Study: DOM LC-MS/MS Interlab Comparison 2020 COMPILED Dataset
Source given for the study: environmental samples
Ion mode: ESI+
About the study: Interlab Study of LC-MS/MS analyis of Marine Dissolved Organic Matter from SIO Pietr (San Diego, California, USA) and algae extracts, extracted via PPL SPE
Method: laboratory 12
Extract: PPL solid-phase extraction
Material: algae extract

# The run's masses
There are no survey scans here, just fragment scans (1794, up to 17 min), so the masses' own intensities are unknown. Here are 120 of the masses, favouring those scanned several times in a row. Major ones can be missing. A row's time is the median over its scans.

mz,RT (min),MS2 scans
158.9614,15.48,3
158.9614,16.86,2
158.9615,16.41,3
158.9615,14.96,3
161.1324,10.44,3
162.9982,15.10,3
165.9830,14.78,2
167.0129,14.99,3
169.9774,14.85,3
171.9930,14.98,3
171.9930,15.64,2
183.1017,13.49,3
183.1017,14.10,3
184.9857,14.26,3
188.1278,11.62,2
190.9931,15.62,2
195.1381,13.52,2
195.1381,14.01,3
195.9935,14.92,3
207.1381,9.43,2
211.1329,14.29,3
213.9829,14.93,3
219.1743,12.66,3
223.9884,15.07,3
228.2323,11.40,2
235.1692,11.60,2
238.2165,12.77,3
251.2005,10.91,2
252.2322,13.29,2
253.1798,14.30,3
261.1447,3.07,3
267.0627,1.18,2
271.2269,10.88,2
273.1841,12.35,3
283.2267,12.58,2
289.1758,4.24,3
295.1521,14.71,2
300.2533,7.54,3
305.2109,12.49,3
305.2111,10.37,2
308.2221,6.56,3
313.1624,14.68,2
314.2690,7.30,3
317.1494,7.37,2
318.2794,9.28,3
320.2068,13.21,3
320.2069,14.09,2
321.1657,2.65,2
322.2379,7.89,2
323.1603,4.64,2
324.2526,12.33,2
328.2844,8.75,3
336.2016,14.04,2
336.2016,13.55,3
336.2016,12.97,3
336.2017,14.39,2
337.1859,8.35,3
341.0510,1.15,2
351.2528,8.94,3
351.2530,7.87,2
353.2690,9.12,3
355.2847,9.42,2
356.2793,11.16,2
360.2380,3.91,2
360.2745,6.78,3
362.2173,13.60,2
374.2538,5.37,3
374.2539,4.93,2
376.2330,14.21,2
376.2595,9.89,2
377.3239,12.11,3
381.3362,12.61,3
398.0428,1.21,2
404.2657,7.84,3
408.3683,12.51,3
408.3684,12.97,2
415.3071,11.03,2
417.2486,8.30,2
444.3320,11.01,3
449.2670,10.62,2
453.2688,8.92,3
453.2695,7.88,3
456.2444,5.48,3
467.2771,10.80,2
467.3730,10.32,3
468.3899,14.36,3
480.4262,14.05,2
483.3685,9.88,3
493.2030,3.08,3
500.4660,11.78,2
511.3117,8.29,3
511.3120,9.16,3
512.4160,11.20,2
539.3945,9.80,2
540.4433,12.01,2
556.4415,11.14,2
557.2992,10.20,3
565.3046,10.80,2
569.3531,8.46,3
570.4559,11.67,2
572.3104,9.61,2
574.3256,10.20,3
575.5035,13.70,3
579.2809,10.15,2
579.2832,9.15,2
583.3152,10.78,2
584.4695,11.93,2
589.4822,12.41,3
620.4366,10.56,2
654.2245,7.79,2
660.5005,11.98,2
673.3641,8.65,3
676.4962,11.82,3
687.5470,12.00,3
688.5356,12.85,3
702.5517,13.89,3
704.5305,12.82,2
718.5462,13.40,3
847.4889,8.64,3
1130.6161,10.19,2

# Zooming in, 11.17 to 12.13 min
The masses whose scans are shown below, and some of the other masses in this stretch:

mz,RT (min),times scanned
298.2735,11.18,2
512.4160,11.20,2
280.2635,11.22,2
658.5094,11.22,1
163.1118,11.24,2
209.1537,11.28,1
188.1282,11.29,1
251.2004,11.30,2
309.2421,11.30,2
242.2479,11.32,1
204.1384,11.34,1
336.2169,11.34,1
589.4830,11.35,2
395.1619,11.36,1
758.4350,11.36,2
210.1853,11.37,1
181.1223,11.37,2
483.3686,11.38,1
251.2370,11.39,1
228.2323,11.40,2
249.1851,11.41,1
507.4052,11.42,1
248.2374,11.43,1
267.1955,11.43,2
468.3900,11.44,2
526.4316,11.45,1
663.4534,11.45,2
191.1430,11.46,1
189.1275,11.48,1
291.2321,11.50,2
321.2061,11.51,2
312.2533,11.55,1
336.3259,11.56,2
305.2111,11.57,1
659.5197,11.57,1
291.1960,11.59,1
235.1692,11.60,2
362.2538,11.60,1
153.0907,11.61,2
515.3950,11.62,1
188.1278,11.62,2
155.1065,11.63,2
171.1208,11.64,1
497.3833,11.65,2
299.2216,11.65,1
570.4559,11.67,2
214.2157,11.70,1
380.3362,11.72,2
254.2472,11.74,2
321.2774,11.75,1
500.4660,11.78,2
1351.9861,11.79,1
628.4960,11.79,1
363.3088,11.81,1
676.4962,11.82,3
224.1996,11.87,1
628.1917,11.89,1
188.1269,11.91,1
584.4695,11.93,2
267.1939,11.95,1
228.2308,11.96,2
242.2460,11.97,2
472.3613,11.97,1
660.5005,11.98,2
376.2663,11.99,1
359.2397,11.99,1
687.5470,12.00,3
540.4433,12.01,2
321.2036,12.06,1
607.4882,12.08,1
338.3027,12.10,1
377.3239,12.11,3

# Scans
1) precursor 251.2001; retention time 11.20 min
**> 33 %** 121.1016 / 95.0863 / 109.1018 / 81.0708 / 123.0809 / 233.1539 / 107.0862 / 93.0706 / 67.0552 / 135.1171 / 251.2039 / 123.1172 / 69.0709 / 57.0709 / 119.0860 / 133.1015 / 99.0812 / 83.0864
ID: Tentatively the lipid FA 15:3 methyl ester (C16H26O2, [M+H]+). (p = 0.58).
Fragment ions: 57.0709 = C4H9+; 67.0552 = C5H7+; 69.0709 = C5H9+; 81.0708 = C6H9+; 83.0864 = C6H11+; 93.0706 = C7H9+; 95.0863 = C7H11+; 99.0812 = C6H11O+; 107.0862 = C8H11+; 109.1018 = C8H13+; 119.0860 = C9H11+; 251.2039 = C16H27O2+ precursor

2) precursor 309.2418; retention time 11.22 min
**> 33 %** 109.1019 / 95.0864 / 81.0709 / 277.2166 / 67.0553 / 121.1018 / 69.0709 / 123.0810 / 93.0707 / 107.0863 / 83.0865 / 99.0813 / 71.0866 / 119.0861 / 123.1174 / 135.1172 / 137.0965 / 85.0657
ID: Tentatively the lipid FA 18:3;O methyl ester (C19H32O3, [M+H]+). (p = 0.62).
Fragment ions: 67.0553 = C5H7+; 69.0709 = C5H9+; 71.0866 = C5H11+; 81.0709 = C6H9+; 83.0865 = C6H11+; 85.0657 = C5H9O+; 93.0707 = C7H9+; 95.0864 = C7H11+; 99.0813 = C6H11O+; 107.0863 = C8H11+; 109.1019 = C8H13+; 119.0861 = C9H11+

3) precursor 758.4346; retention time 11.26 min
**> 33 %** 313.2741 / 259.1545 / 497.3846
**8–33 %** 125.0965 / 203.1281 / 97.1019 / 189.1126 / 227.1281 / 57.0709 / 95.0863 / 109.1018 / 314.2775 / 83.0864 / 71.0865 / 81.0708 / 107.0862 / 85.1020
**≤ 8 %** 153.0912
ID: Ion C35H68NO14S+, likely [M+NH4]+ of C35H64O14S; structure open.

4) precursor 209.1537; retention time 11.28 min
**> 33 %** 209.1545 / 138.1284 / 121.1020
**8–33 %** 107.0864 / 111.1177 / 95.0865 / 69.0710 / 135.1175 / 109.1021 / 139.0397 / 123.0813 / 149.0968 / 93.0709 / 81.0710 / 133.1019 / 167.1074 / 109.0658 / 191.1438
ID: Ion C13H21O2+, likely [M+H]+ of C13H20O2; structure open. (p = 0.77).
Fragment ions: 69.0710 = C5H9+; 81.0710 = C6H9+; 93.0709 = C7H9+; 95.0865 = C7H11+; 107.0864 = C8H11+; 109.0658 = C7H9O+; 109.1021 = C8H13+; 111.1177 = C8H15+ (loss of C5H6O2); 149.0968 = C10H13O+ (loss of C3H8O); 167.1074 = C10H15O2+ (loss of C3H6); 191.1438 = C13H19O+ (loss of H2O); 209.1545 = C13H21O2+ precursor

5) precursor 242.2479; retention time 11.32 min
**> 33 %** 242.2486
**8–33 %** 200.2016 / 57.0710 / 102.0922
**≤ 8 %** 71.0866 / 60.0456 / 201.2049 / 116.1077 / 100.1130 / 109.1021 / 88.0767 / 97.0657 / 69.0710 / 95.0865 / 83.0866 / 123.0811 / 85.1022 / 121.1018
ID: Ion C15H32NO+, likely [M+H]+ of C15H31NO; structure open. (p = 0.99).
Fragment ions: 57.0710 = C4H9+; 60.0456 = C2H6NO+; 69.0710 = C5H9+; 71.0866 = C5H11+; 83.0866 = C6H11+; 85.1022 = C6H13+; 88.0767 = C4H10NO+; 95.0865 = C7H11+; 97.0657 = C6H9O+; 100.1130 = C6H14N+; 102.0922 = C5H12NO+; 109.1021 = C8H13+; 116.1077 = C6H14NO+; 200.2016 = C12H26NO+ (loss of C3H6); 242.2486 = C15H32NO+ precursor

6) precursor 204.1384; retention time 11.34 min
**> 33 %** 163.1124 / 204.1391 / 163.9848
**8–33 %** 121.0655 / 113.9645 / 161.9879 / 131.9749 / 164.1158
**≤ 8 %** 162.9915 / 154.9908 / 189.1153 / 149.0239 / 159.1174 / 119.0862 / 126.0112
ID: Tentative composition C13H18NO+. (p = 0.79).
Fragment ions: 121.0655 = C8H9O+ (loss of C5H9N); 163.1124 = C11H15O+ (loss of C2H3N); 204.1391 = C13H18NO+ precursor

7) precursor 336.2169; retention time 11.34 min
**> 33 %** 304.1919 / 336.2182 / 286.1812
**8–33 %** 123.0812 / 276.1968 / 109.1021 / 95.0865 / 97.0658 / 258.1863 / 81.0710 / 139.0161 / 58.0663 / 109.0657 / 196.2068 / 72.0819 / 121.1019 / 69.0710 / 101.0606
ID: Ion formula C19H30NO4+; adduct and structure open. (p = 0.95).
Fragment ions: 58.0663 = C3H8N+; 69.0710 = C5H9+; 72.0819 = C4H10N+; 81.0710 = C6H9+; 95.0865 = C7H11+; 97.0658 = C6H9O+; 101.0606 = C5H9O2+; 109.0657 = C7H9O+; 109.1021 = C8H13+; 196.2068 = C13H26N+; 258.1863 = C17H24NO+ (loss of C2H6O3); 276.1968 = C17H26NO2+ (loss of C2H4O2); 286.1812 = C18H24NO2+; 304.1919 = C18H26NO3+ (loss of CH4O); 336.2182 = C19H30NO4+ precursor

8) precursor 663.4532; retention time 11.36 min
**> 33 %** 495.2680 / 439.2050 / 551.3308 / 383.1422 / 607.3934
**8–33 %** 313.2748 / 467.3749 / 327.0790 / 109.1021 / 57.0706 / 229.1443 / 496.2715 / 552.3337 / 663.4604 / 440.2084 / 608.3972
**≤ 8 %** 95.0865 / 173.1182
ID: Tentative: Tris(2,4-di-tert-butylphenyl)phosphate (C42H63O4P, [M+H]+), CC(C)(C)c1cc(C(C)(C)C)ccc1OP(=O)(Oc1ccc(C(C)(C)C)cc1C(C)(C)C)Oc1ccc(C(C)(C)C)cc1C(C)(C)C, or a close isomer. Compound class: Organic acids and derivatives > Organic phosphoric acids and derivatives.
Fragment ions: 327.0790 = C18H16O4P+; 383.1422 = C22H24O4P+; 439.2050 = C26H32O4P+; 495.2680 = C30H40O4P+; 551.3308 = C34H48O4P+; 607.3934 = C38H56O4P+ (loss of C4H8); 663.4604 = C42H64O4P+ precursor

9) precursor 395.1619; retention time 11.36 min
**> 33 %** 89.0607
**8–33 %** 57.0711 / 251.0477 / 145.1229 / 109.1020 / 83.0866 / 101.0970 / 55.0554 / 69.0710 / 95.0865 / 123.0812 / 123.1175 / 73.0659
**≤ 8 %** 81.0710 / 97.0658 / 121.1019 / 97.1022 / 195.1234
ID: Ranked ion formulas (unconfirmed): C20H28O6P+ 0.12. Low-mass fragments fit 109.1020 C8H13+, 101.0970 C6H13O+, 97.1022 C7H13+, 97.0658 C6H9O+, 95.0865 C7H11+, 89.0607 C4H9O2+, 83.0866 C6H11+, 81.0710 C6H9+, 73.0659 C4H9O+, 69.0710 C5H9+. Often a marker: 89.0607 (polyethylene glycol unit); isomers are possible.

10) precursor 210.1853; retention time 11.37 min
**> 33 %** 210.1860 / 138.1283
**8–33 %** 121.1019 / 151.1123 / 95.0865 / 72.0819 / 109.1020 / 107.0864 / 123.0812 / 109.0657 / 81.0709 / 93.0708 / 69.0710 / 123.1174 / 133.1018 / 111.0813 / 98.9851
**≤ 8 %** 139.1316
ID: Ion formula C13H24NO+; adduct and structure open. (p = 0.93).
Fragment ions: 69.0710 = C5H9+; 72.0819 = C4H10N+; 81.0709 = C6H9+; 93.0708 = C7H9+; 95.0865 = C7H11+; 107.0864 = C8H11+; 109.0657 = C7H9O+; 109.1020 = C8H13+; 111.0813 = C7H11O+ (loss of C6H13N); 138.1283 = C9H16N+ (loss of C4H8O); 151.1123 = C10H15O+ (loss of C3H9N); 210.1860 = C13H24NO+ precursor

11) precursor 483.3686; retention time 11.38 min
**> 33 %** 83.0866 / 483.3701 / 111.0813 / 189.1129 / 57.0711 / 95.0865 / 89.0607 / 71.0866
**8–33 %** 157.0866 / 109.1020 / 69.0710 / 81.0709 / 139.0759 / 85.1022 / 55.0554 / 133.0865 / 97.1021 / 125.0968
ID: Tentative composition C28H51O6+.
Fragment ions: 55.0554 = C4H7+; 57.0711 = C4H9+; 69.0710 = C5H9+; 71.0866 = C5H11+; 81.0709 = C6H9+; 83.0866 = C6H11+; 85.1022 = C6H13+; 95.0865 = C7H11+; 97.1021 = C7H13+; 109.1020 = C8H13+; 111.0813 = C7H11O+; 139.0759 = C8H11O2+; 157.0866 = C8H13O3+; 189.1129 = C9H17O4+; 483.3701 = C28H51O6+ precursor

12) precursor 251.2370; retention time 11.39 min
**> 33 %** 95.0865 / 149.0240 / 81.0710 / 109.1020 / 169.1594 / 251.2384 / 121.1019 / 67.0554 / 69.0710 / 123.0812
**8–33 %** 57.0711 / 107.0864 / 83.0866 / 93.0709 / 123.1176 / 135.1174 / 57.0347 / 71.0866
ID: Ion C17H31O+, likely [M+H]+ of C17H30O; structure open. (p = 0.87).
Fragment ions: 57.0347 = C3H5O+; 57.0711 = C4H9+; 67.0554 = C5H7+; 69.0710 = C5H9+; 71.0866 = C5H11+; 81.0710 = C6H9+; 83.0866 = C6H11+; 93.0709 = C7H9+; 95.0865 = C7H11+; 107.0864 = C8H11+; 109.1020 = C8H13+; 169.1594 = C11H21O+ (loss of C6H10); 251.2384 = C17H31O+ precursor

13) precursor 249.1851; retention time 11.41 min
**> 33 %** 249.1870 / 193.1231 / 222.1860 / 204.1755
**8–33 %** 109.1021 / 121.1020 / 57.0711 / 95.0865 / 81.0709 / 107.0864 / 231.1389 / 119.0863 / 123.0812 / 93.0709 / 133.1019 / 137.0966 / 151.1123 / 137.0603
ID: Ion formula C16H25O2+; adduct and structure open. (p = 1.00).
Fragment ions: 57.0711 = C4H9+; 81.0709 = C6H9+; 93.0709 = C7H9+; 95.0865 = C7H11+; 107.0864 = C8H11+; 109.1021 = C8H13+; 119.0863 = C9H11+; 137.0603 = C8H9O2+; 151.1123 = C10H15O+ (loss of C6H10O); 193.1231 = C12H17O2+ (loss of C4H8); 249.1870 = C16H25O2+ precursor

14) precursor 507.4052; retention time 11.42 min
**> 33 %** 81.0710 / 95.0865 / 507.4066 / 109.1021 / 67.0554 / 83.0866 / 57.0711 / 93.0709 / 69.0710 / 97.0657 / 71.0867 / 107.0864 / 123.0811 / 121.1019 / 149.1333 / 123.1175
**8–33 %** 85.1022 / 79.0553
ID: Tentative composition C31H55O5+.
Fragment ions: 57.0711 = C4H9+; 67.0554 = C5H7+; 69.0710 = C5H9+; 71.0867 = C5H11+; 79.0553 = C6H7+; 81.0710 = C6H9+; 83.0866 = C6H11+; 85.1022 = C6H13+; 93.0709 = C7H9+; 95.0865 = C7H11+; 97.0657 = C6H9O+; 107.0864 = C8H11+; 109.1021 = C8H13+; 149.1333 = C11H17+; 507.4066 = C31H55O5+ precursor

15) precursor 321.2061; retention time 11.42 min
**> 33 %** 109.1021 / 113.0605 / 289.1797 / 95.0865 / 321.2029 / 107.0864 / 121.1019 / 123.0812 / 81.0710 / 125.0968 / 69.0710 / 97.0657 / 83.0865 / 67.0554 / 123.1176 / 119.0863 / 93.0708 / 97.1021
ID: Low-mass fragments fit 119.0863 C9H11+, 113.0605 C6H9O2+, 109.1021 C8H13+, 107.0864 C8H11+, 97.1021 C7H13+, 97.0657 C6H9O+, 95.0865 C7H11+, 93.0708 C7H9+, 83.0865 C6H11+, 81.0710 C6H9+, 69.0710 C5H9+.

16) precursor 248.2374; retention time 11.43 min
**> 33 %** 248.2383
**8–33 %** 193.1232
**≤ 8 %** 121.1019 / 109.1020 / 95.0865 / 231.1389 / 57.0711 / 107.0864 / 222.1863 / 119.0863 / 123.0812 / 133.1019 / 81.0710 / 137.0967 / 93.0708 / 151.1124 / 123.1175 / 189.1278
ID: Tentative composition C17H30N+. This ion alone may not settle the call. (p = 0.51).
Fragment ions: 57.0711 = C4H9+; 81.0710 = C6H9+; 93.0708 = C7H9+; 95.0865 = C7H11+; 107.0864 = C8H11+; 109.1020 = C8H13+; 119.0863 = C9H11+; 248.2383 = C17H30N+ precursor

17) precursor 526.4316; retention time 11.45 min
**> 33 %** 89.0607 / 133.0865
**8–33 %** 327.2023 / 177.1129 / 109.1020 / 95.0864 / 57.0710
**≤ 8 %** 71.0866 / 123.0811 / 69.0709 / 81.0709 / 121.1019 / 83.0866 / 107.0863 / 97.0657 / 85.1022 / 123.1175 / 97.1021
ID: Ion C27H60NO8+, likely [M+NH4]+ of C27H56O8; structure open. This scan alone may not settle the call. (p = 0.89).
Possible structures for C27H56O8 [M+NH4]+ (probability): CCCCCCCCCCCCCOCCOCCOCCOCCOCCOCCOCCO 0.15; CCCCCCCCCCCC(C)OCCOCCOCCOCCOCCOCCOCCO (in silico) 0.08; not listed 0.77
Fragment ions: 57.0710 = C4H9+; 69.0709 = C5H9+; 71.0866 = C5H11+; 81.0709 = C6H9+; 83.0866 = C6H11+; 85.1022 = C6H13+; 95.0864 = C7H11+; 97.0657 = C6H9O+; 97.1021 = C7H13+; 107.0863 = C8H11+; 109.1020 = C8H13+; 327.2023 = C14H31O8+

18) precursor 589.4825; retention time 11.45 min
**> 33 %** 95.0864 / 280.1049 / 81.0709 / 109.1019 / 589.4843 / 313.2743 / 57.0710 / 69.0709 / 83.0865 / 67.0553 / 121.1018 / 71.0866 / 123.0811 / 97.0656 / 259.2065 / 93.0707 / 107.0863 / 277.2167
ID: Tentative composition C37H65O5+. This ion alone may not settle the call. (p = 0.69).
Fragment ions: 57.0710 = C4H9+; 67.0553 = C5H7+; 69.0709 = C5H9+; 71.0866 = C5H11+; 81.0709 = C6H9+; 83.0865 = C6H11+; 93.0707 = C7H9+; 95.0864 = C7H11+; 97.0656 = C6H9O+; 107.0863 = C8H11+; 109.1019 = C8H13+; 259.2065 = C18H27O+; 589.4843 = C37H65O5+ precursor

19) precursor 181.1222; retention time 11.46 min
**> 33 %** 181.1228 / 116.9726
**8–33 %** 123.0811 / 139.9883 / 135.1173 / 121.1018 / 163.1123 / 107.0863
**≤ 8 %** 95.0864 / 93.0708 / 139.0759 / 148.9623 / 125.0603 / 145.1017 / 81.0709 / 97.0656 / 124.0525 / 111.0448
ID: Ion C11H17O2+, likely [M+H]+ of C11H16O2; structure open. (p = 0.75).
Possible structures for C11H16O2 [M+H]+ (probability): Dihydroactinidiolide, CC1(C)CCCC2(C)OC(=O)C=C12 0.19; not listed 0.81
Fragment ions: 81.0709 = C6H9+; 93.0708 = C7H9+ (loss of C4H8O2); 95.0864 = C7H11+ (loss of C4H6O2); 97.0656 = C6H9O+ (loss of C5H8O); 107.0863 = C8H11+ (loss of C3H6O2); 111.0448 = C6H7O2+ (loss of C5H10); 125.0603 = C7H9O2+ (loss of C4H8); 139.0759 = C8H11O2+ (loss of C3H6); 145.1017 = C11H13+ (loss of 2 H2O); 163.1123 = C11H15O+ (loss of H2O); 181.1228 = C11H17O2+ precursor

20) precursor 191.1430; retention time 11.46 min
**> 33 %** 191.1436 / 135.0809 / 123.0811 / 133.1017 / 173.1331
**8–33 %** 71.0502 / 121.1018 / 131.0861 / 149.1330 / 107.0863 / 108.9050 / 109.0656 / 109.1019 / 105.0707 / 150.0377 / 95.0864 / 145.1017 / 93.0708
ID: Ion formula C13H19O+; adduct and structure open. (p = 1.00).
Possible structures (probability): 4-(2,6,6-trimethylcyclohex-2-en-1-ylidene)but-3-en-2-one, CC(=O)C=C=C1C(C)=CCCC1(C)C as [M+H]+ 0.13; hydroxy-beta-ionone, CC(=O)C=CC1=C(C)CC(O)CC1(C)C as [M+H-H2O]+ 0.06; not listed 0.81
Fragment ions: 71.0502 = C4H7O+; 93.0708 = C7H9+ (loss of C6H10O); 95.0864 = C7H11+ (loss of C6H8O); 105.0707 = C8H9+ (loss of C5H10O); 107.0863 = C8H11+ (loss of C5H8O); 109.0656 = C7H9O+ (loss of C6H10); 109.1019 = C8H13+ (loss of C5H6O); 131.0861 = C10H11+ (loss of C3H8O); 135.0809 = C9H11O+ (loss of C4H8); 145.1017 = C11H13+ (loss of C2H6O); 149.1330 = C11H17+ (loss of C2H2O); 173.1331 = C13H17+ (loss of H2O); 191.1436 = C13H19O+ precursor

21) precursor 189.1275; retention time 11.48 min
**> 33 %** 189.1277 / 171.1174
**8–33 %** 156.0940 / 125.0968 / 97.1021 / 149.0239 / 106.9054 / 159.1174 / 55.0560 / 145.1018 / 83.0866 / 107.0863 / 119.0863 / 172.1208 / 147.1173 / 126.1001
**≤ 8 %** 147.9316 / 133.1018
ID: Ion formula C13H17O+; adduct and structure open. (p = 0.94).
Fragment ions: 83.0866 = C6H11+; 97.1021 = C7H13+ (loss of C6H4O); 107.0863 = C8H11+ (loss of C5H6O); 119.0863 = C9H11+ (loss of C4H6O); 145.1018 = C11H13+ (loss of C2H4O); 147.1173 = C11H15+ (loss of C2H2O); 156.0940 = C12H12+•; 159.1174 = C12H15+ (loss of CH2O); 171.1174 = C13H15+ (loss of H2O); 189.1277 = C13H17O+ precursor

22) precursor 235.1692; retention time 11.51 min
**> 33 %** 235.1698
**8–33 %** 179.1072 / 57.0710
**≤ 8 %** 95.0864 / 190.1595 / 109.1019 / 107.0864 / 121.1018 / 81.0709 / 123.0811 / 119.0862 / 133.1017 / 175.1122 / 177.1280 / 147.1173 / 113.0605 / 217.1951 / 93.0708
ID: Ion C15H23O2+, likely [M+H]+ of C15H22O2; structure open. (p = 0.95).
Possible structures for C15H22O2 [M+H]+ (probability): 3,5-Ditert-butyl-4-hydroxybenzaldehyde, CC(C)(C)c1cc(C=O)cc(C(C)(C)C)c1O 0.11; 3,5-Di-tert-butylsalicylaldehyde, CC(C)(C)c1cc(C=O)c(O)c(C(C)(C)C)c1 0.11; 3,5-Di-tert-butylbenzoic acid, CC(C)(C)c1cc(C(=O)O)cc(C(C)(C)C)c1 0.04; not listed 0.74
Fragment ions: 57.0710 = C4H9+; 81.0709 = C6H9+; 93.0708 = C7H9+; 95.0864 = C7H11+; 107.0864 = C8H11+; 109.1019 = C8H13+; 113.0605 = C6H9O2+; 119.0862 = C9H11+; 147.1173 = C11H15+ (loss of C4H8O2); 175.1122 = C12H15O+ (loss of C3H8O); 177.1280 = C12H17O+ (loss of C3H6O); 179.1072 = C11H15O2+ (loss of C4H8); 235.1698 = C15H23O2+ precursor

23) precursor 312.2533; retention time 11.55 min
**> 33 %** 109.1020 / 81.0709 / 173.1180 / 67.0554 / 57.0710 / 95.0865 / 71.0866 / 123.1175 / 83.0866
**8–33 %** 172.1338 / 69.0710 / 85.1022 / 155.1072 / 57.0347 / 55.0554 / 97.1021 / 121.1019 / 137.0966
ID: Ion formula C18H34NO3+; adduct and structure open. (p = 1.00).
Fragment ions: 55.0554 = C4H7+; 57.0347 = C3H5O+; 57.0710 = C4H9+; 67.0554 = C5H7+; 69.0710 = C5H9+; 71.0866 = C5H11+; 81.0709 = C6H9+; 83.0866 = C6H11+; 85.1022 = C6H13+; 95.0865 = C7H11+; 97.1021 = C7H13+; 109.1020 = C8H13+; 155.1072 = C9H15O2+; 172.1338 = C9H18NO2+; 173.1180 = C9H17O3+

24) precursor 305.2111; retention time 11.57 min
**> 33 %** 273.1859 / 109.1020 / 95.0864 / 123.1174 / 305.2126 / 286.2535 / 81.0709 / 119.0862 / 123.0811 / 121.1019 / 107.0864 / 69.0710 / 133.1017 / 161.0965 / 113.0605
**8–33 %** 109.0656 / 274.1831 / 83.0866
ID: Ion formula C19H29O3+; adduct and structure open. (p = 1.00).
Fragment ions: 69.0710 = C5H9+; 81.0709 = C6H9+; 83.0866 = C6H11+; 95.0864 = C7H11+; 107.0864 = C8H11+; 109.0656 = C7H9O+; 109.1020 = C8H13+; 113.0605 = C6H9O2+; 119.0862 = C9H11+; 161.0965 = C11H13O+; 273.1859 = C18H25O2+ (loss of CH4O); 305.2126 = C19H29O3+ precursor

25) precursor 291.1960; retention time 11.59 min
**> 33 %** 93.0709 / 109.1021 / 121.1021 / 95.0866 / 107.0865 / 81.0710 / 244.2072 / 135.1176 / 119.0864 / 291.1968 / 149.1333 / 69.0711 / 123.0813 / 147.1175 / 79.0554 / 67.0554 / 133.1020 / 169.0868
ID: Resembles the [M+H]+ spectrum of FA 18:4 (m/z 277.2162); the precursor differs by +O -H2. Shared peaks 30, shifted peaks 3. Formula C18H26O3, [M+H]+. Probably CH2 oxidized to a carbonyl; the site is not known. Treat the relationship as a lead only.
Fragment ions: 67.0554 = C5H7+; 69.0711 = C5H9+; 79.0554 = C6H7+; 81.0710 = C6H9+; 93.0709 = C7H9+; 95.0866 = C7H11+; 107.0865 = C8H11+; 109.1021 = C8H13+; 119.0864 = C9H11+; 147.1175 = C11H15+; 149.1333 = C11H17+; 291.1968 = C18H27O3+ precursor

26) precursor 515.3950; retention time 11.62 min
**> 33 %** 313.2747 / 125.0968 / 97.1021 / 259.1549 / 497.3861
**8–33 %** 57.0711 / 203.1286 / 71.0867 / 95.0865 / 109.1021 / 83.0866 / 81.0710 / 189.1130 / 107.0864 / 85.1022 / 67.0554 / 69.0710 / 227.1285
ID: Ion C29H55O7+, likely [M+H]+ of C29H54O7; structure open. (p = 0.99). Class: Glycerolipids.
Possible structures for C29H54O7 [M+H]+ (probability): CCCCCCCCCCCCCCCC(=O)OCC(CO)OC(=O)CCCCCCCC(=O)OC (in silico) 0.06; CCCCCCCCCCCCCCCC(=O)OC(CO)COC(=O)CCCCCCCC(=O)OC (in silico) 0.05; not listed 0.89
Fragment ions: 57.0711 = C4H9+; 67.0554 = C5H7+; 69.0710 = C5H9+; 71.0867 = C5H11+; 81.0710 = C6H9+; 83.0866 = C6H11+; 85.1022 = C6H13+; 95.0865 = C7H11+; 97.1021 = C7H13+; 107.0864 = C8H11+; 109.1021 = C8H13+; 189.1130 = C9H17O4+; 203.1286 = C10H19O4+; 227.1285 = C12H19O4+; 259.1549 = C13H23O5+; 313.2747 = C19H37O3+; 497.3861 = C29H53O6+ (loss of H2O)

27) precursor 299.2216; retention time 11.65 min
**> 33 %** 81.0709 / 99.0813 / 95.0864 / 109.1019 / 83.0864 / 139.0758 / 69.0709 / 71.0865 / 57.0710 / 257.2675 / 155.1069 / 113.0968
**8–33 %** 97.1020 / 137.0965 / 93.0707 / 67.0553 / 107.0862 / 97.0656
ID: Level 3: related to FA 18:2;O, with +O -CH2 (+1.9793 Da). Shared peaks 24, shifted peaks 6. Ion C17H31O4+, neutral C17H30O4. Treat the relationship as a lead only.
Fragment ions: 57.0710 = C4H9+; 67.0553 = C5H7+; 69.0709 = C5H9+; 71.0865 = C5H11+; 81.0709 = C6H9+; 83.0864 = C6H11+; 93.0707 = C7H9+; 95.0864 = C7H11+; 97.0656 = C6H9O+; 97.1020 = C7H13+; 99.0813 = C6H11O+; 107.0862 = C8H11+; 109.1019 = C8H13+; 113.0968 = C7H13O+; 155.1069 = C9H15O2+

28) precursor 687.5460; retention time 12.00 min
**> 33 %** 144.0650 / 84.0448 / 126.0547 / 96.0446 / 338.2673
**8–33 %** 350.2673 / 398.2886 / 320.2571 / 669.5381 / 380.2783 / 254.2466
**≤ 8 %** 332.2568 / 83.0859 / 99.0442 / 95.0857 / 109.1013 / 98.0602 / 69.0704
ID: Formula C38H67FN8O2 ([M+H]+), rings plus double bonds: 9. No structure assigned.
Fragment ions: 69.0704 = C5H9+; 83.0859 = C6H11+; 84.0448 = C4H6NO+; 95.0857 = C7H11+; 96.0446 = C5H6NO+; 98.0602 = C5H8NO+; 99.0442 = C5H7O2+; 109.1013 = C8H13+; 320.2571 = C16H30N7+; 332.2568 = C17H30N7+; 338.2673 = C16H32N7O+; 350.2673 = C17H32N7O+; 398.2886 = C26H37FNO+; 669.5381 = C38H66FN8O+ (loss of H2O)

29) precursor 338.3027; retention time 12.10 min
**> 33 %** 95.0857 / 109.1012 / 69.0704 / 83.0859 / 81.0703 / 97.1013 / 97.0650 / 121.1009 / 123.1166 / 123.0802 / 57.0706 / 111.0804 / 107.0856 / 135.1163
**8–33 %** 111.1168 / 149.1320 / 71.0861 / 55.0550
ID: Ion formula C19H41NNaO2+; adduct and structure open. This ion alone may not settle the call. (p = 0.93).
Fragment ions: 55.0550 = C4H7+; 57.0706 = C4H9+; 69.0704 = C5H9+; 71.0861 = C5H11+; 81.0703 = C6H9+; 83.0859 = C6H11+; 95.0857 = C7H11+; 97.0650 = C6H9O+; 97.1013 = C7H13+; 107.0856 = C8H11+; 109.1012 = C8H13+; 111.0804 = C7H11O+; 111.1168 = C8H15+

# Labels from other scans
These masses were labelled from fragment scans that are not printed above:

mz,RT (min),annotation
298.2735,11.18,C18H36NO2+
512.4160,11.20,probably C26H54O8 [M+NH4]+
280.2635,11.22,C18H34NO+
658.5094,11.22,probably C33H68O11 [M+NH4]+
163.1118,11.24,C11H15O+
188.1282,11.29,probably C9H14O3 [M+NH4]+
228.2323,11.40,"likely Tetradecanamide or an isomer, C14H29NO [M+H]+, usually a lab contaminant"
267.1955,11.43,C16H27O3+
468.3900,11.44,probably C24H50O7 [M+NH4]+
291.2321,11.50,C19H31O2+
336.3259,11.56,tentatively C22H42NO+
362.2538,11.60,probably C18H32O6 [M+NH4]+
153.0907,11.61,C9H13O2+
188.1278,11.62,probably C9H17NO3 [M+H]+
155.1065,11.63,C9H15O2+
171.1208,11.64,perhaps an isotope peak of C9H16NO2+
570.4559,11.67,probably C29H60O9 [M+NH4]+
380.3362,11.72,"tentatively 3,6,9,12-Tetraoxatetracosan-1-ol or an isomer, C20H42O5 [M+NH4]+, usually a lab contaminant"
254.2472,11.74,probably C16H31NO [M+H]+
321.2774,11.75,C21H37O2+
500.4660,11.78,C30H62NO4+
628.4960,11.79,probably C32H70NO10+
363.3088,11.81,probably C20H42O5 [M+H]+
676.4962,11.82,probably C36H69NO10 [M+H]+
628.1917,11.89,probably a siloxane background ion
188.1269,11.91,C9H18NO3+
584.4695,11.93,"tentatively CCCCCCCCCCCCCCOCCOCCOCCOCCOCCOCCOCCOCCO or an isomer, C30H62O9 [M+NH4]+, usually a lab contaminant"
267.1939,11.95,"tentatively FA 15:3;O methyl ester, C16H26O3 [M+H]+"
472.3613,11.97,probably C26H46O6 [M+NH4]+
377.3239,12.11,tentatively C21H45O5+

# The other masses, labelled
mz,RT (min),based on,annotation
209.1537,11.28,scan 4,probably C13H20O2 [M+H]+
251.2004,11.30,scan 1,"tentatively FA 15:3 methyl ester, C16H26O2 [M+H]+"
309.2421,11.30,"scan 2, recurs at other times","tentatively FA 18:3;O methyl ester, C19H32O3 [M+H]+ (perhaps background, or a peak's tail)"
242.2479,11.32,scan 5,probably C15H31NO [M+H]+
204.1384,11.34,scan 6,tentatively C13H18NO+
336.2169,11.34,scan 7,C19H30NO4+
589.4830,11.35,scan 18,tentatively C37H65O5+
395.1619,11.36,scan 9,not assigned
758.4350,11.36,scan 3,probably C35H64O14S [M+NH4]+
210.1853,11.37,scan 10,C13H24NO+
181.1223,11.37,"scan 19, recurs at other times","probably C11H16O2 [M+H]+ (perhaps background, or a peak's tail)"
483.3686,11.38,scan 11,tentatively C28H51O6+
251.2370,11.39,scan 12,probably C17H30O [M+H]+
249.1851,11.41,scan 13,C16H25O2+
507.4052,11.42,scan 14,tentatively C31H55O5+
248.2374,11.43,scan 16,tentatively C17H30N+
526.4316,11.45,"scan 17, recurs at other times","probably C27H56O8 [M+NH4]+ (perhaps background, or a peak's tail)"
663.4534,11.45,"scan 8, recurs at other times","tentatively Tris(2,4-di-tert-butylphenyl)phosphate or an isomer, C42H63O4P [M+H]+, usually a lab contaminant (perhaps background, or a peak's tail)"
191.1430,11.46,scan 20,C13H19O+
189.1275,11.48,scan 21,C13H17O+
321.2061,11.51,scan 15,not assigned
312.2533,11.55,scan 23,"C18H34NO3+, in a PEG-type series, so probably a contaminant"
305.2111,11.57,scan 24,C19H29O3+
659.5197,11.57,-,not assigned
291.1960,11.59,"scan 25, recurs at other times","probably C18H26O3 [M+H]+ (perhaps background, or a peak's tail)"
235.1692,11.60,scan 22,probably C15H22O2 [M+H]+
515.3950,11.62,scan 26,probably C29H54O7 [M+H]+
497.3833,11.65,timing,probably [M+H-H2O]+ of the molecule that gives 515.3950 (C29H54O7)
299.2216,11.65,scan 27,C17H31O4+
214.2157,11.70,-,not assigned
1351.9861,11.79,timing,probably [2M+H]+ of the molecule that gives 676.4962 (C36H69NO10)
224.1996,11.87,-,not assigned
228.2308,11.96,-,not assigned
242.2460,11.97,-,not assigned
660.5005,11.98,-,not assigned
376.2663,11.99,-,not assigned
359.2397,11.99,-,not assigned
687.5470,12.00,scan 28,probably C38H67FN8O2 [M+H]+
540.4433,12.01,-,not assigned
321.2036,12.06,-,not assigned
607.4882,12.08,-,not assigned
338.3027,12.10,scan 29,probably C19H41NNaO2+

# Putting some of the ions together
- At 11.62 min, 2 masses probably come from one molecule, C29H54O7: 515.3950 [M+H]+ and 497.3833 [M+H-H2O]+.
- At 11.82 min, 2 masses probably come from one molecule, C36H69NO10: 676.4962 [M+H]+ and 1351.9861 [2M+H]+.